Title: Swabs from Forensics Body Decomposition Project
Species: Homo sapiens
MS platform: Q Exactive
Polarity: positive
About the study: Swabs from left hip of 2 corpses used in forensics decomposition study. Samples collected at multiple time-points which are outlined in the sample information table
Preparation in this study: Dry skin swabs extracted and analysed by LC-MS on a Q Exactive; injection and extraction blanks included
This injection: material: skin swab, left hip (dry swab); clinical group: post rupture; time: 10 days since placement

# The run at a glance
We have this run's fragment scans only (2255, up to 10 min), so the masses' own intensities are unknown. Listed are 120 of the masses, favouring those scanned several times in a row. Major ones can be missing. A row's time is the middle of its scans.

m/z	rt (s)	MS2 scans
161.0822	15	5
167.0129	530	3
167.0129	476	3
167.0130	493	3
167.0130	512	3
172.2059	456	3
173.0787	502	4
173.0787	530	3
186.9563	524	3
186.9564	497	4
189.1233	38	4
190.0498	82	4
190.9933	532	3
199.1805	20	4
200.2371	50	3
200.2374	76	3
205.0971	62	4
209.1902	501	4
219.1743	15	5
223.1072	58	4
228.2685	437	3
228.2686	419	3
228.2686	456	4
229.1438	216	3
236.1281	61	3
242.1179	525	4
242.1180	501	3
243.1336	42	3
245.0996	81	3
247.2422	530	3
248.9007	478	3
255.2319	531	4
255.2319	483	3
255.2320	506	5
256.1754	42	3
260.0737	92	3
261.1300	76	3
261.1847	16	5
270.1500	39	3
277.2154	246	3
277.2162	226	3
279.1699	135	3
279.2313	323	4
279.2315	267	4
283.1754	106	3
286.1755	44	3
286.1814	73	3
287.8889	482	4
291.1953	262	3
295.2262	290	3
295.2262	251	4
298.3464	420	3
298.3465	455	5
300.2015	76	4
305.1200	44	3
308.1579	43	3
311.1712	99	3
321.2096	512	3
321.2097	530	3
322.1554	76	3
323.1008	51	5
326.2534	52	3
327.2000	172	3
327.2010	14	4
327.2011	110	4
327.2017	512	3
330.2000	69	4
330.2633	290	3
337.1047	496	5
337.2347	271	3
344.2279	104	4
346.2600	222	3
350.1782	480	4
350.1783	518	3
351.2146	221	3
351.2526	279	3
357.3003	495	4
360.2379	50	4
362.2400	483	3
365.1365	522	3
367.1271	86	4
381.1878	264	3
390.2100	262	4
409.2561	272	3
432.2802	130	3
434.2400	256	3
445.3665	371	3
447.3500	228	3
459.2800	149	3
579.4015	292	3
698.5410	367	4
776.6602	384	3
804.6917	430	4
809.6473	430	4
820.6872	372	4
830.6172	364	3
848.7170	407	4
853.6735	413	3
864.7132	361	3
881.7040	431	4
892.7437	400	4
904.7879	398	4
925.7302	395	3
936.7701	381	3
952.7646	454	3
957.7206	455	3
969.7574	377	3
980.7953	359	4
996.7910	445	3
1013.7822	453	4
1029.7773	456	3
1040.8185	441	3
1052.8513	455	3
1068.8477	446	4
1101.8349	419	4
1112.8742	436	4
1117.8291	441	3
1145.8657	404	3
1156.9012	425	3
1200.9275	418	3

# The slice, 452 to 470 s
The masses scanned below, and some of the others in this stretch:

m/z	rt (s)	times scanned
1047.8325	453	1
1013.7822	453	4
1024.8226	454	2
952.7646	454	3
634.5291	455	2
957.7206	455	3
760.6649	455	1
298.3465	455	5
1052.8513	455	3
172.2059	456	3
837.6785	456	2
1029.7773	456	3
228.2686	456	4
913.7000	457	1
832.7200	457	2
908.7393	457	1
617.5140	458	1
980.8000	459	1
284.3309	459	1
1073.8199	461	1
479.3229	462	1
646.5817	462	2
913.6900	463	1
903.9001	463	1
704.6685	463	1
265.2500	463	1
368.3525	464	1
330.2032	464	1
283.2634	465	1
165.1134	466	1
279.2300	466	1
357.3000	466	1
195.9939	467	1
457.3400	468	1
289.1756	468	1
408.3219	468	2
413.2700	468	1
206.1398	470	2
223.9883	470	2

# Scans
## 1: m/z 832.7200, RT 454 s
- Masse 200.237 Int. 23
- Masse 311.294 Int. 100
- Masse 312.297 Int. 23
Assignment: Tentative composition C48H98NO9+. Confidence 0.52.
Peak formulas, by exact mass: 200.237 C13H30N+; 311.294 C20H39O2+

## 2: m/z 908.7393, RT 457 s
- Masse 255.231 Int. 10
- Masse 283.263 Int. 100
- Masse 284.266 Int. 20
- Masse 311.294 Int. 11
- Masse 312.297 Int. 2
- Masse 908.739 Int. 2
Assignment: Ion C50H102NO12+, likely [M+NH4]+ of C50H98O12; structure open. Confidence 0.83.
Peak formulas, by exact mass: 255.231 C16H31O2+; 283.263 C18H35O2+; 311.294 C20H39O2+; 908.739 precursor
Chance of each structure for C50H98O12 [M+NH4]+: CCCCCCCCCCCCCCCC(=O)OCCOCCOCCOCCOCCOCCOCCOCCOCCOC(=O)CCCCCCCCCCCCCCC: 38%; something else: 62%

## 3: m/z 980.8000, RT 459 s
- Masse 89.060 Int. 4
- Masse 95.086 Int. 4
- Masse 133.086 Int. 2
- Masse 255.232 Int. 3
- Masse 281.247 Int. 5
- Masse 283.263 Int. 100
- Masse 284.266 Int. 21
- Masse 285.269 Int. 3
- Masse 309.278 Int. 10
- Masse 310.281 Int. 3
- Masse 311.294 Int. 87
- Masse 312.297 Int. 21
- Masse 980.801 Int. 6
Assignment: Tentatively CCCCCCCCCCCCCCCCCC(=O)OCCOCCOCCOCCOCCOCCOCCOCCOCCOCCOC(=O)CCCCCCCCCCCCCCC or a related isomer (C54H106O13, [M+NH4]+). Confidence 0.52.
Peak formulas, by exact mass: 281.247 C18H33O2+; 283.263 C18H35O2+; 309.278 C20H37O2+; 311.294 C20H39O2+; 980.801 precursor
Chance of each structure for C54H106O13 [M+NH4]+: CCCCCCCCCCCCCCCCCC(=O)OCCOCCOCCOCCOCCOCCOCCOCCOCCOCCOC(=O)CCCCCCCCCCCCCCC: 40%; something else: 60%

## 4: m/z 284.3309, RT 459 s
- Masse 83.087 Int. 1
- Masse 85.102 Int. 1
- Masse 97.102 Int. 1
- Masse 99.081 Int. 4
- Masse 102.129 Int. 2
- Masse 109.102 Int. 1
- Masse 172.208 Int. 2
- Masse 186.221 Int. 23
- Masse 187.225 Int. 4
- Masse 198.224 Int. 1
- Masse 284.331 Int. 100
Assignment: Tentative composition C19H42N+. The call may need more than this one scan. Confidence 0.64.
Peak formulas, by exact mass: 186.221 C12H28N+; 284.331 precursor

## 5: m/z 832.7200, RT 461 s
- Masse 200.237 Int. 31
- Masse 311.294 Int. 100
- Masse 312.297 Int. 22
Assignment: Tentative composition C48H98NO9+. Confidence 0.52.
Peak formulas, by exact mass: 200.237 C13H30N+; 311.294 C20H39O2+

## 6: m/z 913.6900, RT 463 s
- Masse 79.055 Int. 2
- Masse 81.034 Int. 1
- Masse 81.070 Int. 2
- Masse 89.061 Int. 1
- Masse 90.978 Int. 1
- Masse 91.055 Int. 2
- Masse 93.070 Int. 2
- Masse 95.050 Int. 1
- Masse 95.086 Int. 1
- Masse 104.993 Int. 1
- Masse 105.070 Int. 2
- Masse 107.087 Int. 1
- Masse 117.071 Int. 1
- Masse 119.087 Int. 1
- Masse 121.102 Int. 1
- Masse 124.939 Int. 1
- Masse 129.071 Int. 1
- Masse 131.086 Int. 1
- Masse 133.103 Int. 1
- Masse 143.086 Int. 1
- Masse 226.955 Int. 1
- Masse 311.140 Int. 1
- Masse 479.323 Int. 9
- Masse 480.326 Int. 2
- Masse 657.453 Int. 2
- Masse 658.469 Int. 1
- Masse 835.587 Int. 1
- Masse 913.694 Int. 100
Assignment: Tentative composition C50H98NaO12+. Another ion of the same compound would help confirm this. Confidence 0.59.
Peak formulas, by exact mass: 79.055 C6H7+; 81.034 C5H5O+; 81.070 C6H9+; 91.055 C7H7+; 93.070 C7H9+; 95.050 C6H7O+; 95.086 C7H11+; 105.070 C8H9+; 131.086 C10H11+; 143.086 C11H11+; 479.323 C24H47O9+; 657.453 C34H66NaO10+; 913.694 precursor

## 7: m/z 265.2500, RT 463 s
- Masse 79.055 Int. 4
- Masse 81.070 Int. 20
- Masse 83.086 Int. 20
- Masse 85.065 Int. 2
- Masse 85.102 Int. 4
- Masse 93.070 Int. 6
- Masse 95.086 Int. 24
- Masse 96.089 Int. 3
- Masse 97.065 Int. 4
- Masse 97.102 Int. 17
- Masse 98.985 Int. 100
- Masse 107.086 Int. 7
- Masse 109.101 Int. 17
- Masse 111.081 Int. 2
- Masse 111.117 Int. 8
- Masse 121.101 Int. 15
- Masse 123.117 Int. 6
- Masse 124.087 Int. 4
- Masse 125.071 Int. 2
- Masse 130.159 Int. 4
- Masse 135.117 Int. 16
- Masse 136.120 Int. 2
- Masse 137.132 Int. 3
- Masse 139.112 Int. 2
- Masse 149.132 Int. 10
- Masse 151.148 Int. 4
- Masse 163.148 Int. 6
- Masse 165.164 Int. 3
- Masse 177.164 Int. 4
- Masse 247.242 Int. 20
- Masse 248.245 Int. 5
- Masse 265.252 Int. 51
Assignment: Ion formula C18H33O+; adduct and structure open. Confidence 1.00.
Peak formulas, by exact mass: 81.070 C6H9+; 83.086 C6H11+; 93.070 C7H9+; 95.086 C7H11+; 97.102 C7H13+; 107.086 C8H11+; 109.101 C8H13+; 111.117 C8H15+; 121.101 C9H13+; 123.117 C9H15+; 135.117 C10H15+; 149.132 C11H17+; 151.148 C11H19+; 163.148 C12H19+; 247.242 C18H31+; 265.252 precursor

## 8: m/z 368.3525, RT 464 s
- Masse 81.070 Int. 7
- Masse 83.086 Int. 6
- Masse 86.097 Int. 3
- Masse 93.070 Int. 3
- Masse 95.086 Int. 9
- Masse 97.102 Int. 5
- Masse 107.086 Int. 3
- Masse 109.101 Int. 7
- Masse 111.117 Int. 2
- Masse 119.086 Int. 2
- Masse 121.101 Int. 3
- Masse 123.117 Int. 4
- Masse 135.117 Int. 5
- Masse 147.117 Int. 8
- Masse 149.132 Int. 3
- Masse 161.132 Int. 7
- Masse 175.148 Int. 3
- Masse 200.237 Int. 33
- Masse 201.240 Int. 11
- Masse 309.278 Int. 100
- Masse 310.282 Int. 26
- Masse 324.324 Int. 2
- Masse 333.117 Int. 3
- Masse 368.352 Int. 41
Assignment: Tentatively the lipid FA 18:1 ester of choline (C23H46NO2, [M]+). Confidence 0.57.
Peak formulas, by exact mass: 81.070 C6H9+; 83.086 C6H11+; 95.086 C7H11+; 97.102 C7H13+; 109.101 C8H13+; 123.117 C9H15+; 135.117 C10H15+; 147.117 C11H15+; 161.132 C12H17+; 200.237 C13H30N+; 309.278 C20H37O2+; 368.352 precursor

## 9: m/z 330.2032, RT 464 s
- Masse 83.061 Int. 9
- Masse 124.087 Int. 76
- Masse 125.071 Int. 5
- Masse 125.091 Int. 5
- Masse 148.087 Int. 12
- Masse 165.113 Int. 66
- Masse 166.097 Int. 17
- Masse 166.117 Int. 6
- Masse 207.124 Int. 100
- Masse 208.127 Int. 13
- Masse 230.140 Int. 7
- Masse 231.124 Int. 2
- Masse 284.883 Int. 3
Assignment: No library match. No confident formula. By mass alone: 166.097 C8H12N3O+, 83.061 C4H7N2+.

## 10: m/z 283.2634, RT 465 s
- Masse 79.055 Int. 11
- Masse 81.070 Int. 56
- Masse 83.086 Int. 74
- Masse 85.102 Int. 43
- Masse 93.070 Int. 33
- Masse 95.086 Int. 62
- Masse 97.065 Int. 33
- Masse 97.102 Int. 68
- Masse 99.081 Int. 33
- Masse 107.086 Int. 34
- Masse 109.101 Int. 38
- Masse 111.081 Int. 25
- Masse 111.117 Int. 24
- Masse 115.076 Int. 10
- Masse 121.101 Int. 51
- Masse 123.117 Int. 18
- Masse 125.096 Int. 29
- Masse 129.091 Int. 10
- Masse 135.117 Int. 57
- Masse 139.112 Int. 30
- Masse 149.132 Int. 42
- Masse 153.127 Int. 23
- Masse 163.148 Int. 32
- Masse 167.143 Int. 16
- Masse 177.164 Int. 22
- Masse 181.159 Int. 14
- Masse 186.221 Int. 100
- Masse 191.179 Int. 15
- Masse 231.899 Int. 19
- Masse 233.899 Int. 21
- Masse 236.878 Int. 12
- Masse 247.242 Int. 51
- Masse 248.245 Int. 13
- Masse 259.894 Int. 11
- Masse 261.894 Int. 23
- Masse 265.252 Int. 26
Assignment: Ion formula C18H35O2+; adduct and structure open. Another ion of the same compound would help confirm this. Confidence 0.97.
Peak formulas, by exact mass: 79.055 C6H7+; 81.070 C6H9+; 83.086 C6H11+; 85.102 C6H13+; 93.070 C7H9+; 95.086 C7H11+; 97.065 C6H9O+; 97.102 C7H13+; 99.081 C6H11O+; 107.086 C8H11+; 109.101 C8H13+; 111.081 C7H11O+; 111.117 C8H15+; 115.076 C6H11O2+; 121.101 C9H13+; 123.117 C9H15+; 125.096 C8H13O+; 129.091 C7H13O2+; 135.117 C10H15+; 139.112 C9H15O+; 149.132 C11H17+; 153.127 C10H17O+; 167.143 C11H19O+; 181.159 C12H21O+; 247.242 C18H31+; 265.252 C18H33O+

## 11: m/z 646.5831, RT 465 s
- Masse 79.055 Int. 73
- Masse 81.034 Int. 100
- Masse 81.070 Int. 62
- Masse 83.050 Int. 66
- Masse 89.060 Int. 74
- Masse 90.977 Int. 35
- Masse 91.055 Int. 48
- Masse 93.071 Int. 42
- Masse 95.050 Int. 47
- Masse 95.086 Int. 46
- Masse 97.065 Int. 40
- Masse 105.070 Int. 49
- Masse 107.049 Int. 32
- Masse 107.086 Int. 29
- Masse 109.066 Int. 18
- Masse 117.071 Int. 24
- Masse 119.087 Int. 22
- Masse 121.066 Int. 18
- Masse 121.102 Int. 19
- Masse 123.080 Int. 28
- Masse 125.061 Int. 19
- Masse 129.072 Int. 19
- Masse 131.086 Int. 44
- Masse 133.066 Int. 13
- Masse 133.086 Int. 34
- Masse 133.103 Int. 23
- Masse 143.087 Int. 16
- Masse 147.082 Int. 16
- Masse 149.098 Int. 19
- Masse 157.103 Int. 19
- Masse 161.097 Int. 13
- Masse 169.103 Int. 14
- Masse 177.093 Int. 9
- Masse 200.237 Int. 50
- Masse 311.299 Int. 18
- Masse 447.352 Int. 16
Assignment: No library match. No confident formula. By mass alone: 131.086 C10H11+, 121.102 C9H13+, 107.086 C8H11+, 105.070 C8H9+, 97.065 C6H9O+, 95.086 C7H11+, 95.050 C6H7O+, 93.071 C7H9+, 91.055 C7H7+, 89.060 C4H9O2+, 83.050 C5H7O+, 81.070 C6H9+, 81.034 C5H5O+, 79.055 C6H7+.

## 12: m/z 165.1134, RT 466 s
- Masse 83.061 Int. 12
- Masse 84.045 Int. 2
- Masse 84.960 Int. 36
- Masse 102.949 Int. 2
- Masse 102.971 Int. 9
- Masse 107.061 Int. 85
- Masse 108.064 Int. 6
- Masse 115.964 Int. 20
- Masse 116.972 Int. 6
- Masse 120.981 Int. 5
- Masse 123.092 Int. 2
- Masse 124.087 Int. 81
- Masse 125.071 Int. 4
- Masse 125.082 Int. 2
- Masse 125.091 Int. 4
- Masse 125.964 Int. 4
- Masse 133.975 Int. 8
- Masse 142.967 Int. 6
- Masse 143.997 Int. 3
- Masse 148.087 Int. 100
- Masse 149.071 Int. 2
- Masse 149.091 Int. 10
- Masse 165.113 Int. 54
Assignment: Tentative composition C8H13N4+. Confidence 0.67.
Peak formulas, by exact mass: 83.061 C4H7N2+; 107.061 C6H7N2+; 124.087 C6H10N3+; 148.087 C8H10N3+; 165.113 precursor

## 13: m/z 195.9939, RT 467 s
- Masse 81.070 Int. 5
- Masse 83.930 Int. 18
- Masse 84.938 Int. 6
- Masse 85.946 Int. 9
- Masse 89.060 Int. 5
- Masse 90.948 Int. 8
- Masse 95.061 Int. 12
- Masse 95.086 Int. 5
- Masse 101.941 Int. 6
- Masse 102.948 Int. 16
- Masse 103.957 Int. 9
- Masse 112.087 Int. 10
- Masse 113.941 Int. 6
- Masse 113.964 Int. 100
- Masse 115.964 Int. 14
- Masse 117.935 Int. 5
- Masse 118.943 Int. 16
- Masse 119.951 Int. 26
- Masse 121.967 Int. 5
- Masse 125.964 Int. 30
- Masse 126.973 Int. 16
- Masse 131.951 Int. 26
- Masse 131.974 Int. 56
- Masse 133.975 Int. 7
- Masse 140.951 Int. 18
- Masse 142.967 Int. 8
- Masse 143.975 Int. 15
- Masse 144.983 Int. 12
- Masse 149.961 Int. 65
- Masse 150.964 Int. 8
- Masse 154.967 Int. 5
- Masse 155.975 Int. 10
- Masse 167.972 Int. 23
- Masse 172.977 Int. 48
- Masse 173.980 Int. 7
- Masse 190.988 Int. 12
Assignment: Reads as inorganic or metal-containing ion. Confidence 0.80.

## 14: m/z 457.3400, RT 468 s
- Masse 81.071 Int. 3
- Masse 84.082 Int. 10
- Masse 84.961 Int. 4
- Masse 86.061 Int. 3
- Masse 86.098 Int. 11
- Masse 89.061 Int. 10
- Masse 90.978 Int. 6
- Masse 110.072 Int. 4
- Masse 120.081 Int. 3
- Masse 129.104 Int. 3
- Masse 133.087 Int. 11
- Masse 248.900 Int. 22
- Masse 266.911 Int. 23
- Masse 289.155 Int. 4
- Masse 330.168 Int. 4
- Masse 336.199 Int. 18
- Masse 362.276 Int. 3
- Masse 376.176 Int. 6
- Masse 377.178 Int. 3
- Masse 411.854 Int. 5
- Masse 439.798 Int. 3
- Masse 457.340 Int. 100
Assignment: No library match. No confident formula. By mass alone: 120.081 C8H10N+, 89.061 C4H9O2+, 86.061 C4H8NO+, 84.082 C5H10N+.

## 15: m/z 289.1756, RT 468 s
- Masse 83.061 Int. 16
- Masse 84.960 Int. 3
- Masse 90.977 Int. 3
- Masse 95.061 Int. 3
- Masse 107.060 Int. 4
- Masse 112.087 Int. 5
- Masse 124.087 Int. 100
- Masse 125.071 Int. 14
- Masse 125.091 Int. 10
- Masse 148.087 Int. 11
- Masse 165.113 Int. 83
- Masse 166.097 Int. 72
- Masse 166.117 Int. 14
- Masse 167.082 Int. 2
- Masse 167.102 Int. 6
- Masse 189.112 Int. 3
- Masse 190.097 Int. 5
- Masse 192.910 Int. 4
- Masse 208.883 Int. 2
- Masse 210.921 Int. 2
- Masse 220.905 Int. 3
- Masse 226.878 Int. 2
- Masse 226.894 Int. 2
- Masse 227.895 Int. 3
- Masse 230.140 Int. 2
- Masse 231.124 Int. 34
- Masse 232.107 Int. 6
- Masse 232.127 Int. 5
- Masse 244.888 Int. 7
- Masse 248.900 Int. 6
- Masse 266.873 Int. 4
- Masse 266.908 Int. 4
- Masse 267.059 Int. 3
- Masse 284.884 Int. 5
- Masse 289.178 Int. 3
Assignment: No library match. No confident formula. By mass alone: 166.097 C8H12N3O+, 148.087 C8H10N3+, 83.061 C4H7N2+.

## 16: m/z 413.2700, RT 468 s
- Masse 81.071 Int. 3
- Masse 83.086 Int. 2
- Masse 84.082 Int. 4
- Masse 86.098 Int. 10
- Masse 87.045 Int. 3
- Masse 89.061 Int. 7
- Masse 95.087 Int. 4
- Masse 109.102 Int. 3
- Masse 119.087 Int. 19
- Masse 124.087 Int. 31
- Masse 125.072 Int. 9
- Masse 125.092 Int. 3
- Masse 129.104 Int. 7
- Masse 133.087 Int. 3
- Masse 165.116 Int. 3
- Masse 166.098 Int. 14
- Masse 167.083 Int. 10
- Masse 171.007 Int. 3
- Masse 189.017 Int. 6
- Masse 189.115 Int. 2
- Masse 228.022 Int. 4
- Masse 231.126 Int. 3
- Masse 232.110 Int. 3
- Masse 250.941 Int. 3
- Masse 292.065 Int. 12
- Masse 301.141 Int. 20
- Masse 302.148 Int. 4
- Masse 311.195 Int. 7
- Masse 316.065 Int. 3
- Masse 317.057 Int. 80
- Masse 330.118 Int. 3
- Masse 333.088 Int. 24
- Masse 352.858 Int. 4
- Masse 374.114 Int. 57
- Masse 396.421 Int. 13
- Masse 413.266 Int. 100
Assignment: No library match. No confident formula. By mass alone: 89.061 C4H9O2+, 84.082 C5H10N+.

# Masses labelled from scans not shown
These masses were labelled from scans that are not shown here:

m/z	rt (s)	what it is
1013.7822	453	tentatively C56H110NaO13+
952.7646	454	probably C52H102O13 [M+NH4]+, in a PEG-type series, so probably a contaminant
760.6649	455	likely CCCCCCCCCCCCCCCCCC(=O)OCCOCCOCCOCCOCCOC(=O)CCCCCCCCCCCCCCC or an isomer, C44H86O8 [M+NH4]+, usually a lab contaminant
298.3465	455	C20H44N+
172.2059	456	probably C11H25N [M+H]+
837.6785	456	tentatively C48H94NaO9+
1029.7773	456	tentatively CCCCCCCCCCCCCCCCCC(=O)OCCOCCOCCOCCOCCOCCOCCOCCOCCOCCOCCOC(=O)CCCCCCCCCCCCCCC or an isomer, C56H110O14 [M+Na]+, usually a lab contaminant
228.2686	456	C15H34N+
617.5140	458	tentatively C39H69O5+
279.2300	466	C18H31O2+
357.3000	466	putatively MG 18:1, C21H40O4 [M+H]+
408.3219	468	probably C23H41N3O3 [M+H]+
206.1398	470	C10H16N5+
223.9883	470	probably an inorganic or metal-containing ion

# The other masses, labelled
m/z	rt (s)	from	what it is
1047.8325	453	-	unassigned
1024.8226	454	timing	probably [M+NH4]+ of the molecule that gives 1029.7773 (C56H110O14), usually a lab contaminant
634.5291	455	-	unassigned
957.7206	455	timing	probably [M+Na]+ of the molecule that gives 952.7646 (C52H102O13), in a PEG-type series, so probably a contaminant
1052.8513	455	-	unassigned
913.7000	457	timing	probably [M+Na]+ of the molecule that gives 908.7393 (C50H98O12), in a PEG-type series, so probably a contaminant
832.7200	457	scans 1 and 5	tentatively C48H98NO9+
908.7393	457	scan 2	probably C50H98O12 [M+NH4]+, in a PEG-type series, so probably a contaminant
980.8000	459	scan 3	tentatively CCCCCCCCCCCCCCCCCC(=O)OCCOCCOCCOCCOCCOCCOCCOCCOCCOCCOC(=O)CCCCCCCCCCCCCCC or an isomer, C54H106O13 [M+NH4]+, usually a lab contaminant
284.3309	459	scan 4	tentatively C19H42N+
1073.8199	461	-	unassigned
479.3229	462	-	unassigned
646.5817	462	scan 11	unassigned
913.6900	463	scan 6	tentatively C50H98NaO12+
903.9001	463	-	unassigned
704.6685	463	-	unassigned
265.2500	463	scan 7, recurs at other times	C18H33O+ (perhaps background, or a peak's tail)
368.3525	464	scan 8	tentatively FA 18:1 ester of choline, C23H46NO2 [M]+
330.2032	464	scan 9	unassigned
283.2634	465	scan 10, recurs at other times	probably C18H35O2+ (perhaps background, or a peak's tail)
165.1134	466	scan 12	tentatively C8H13N4+
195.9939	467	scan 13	probably an inorganic or metal-containing ion
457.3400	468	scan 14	unassigned
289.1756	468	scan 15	unassigned
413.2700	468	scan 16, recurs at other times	unassigned (perhaps background, or a peak's tail)

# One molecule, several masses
- At 454 s, 2 masses probably come from one molecule, C52H102O13, in a PEG-type series, so probably a contaminant: 952.7646 [M+NH4]+ and 957.7206 [M+Na]+.
- At 456 s, 2 masses probably come from one molecule, tentatively CCCCCCCCCCCCCCCCCC(=O)OCCOCCOCCOCCOCCOCCOCCOCCOCCOCCOCCOC(=O)CCCCCCCCCCCCCCC or an isomer (C56H110O14), usually a lab contaminant: 1029.7773 [M+Na]+ and 1024.8226 [M+NH4]+.
- At 457 s, 2 masses probably come from one molecule, C50H98O12, in a PEG-type series, so probably a contaminant: 908.7393 [M+NH4]+ and 913.7000 [M+Na]+.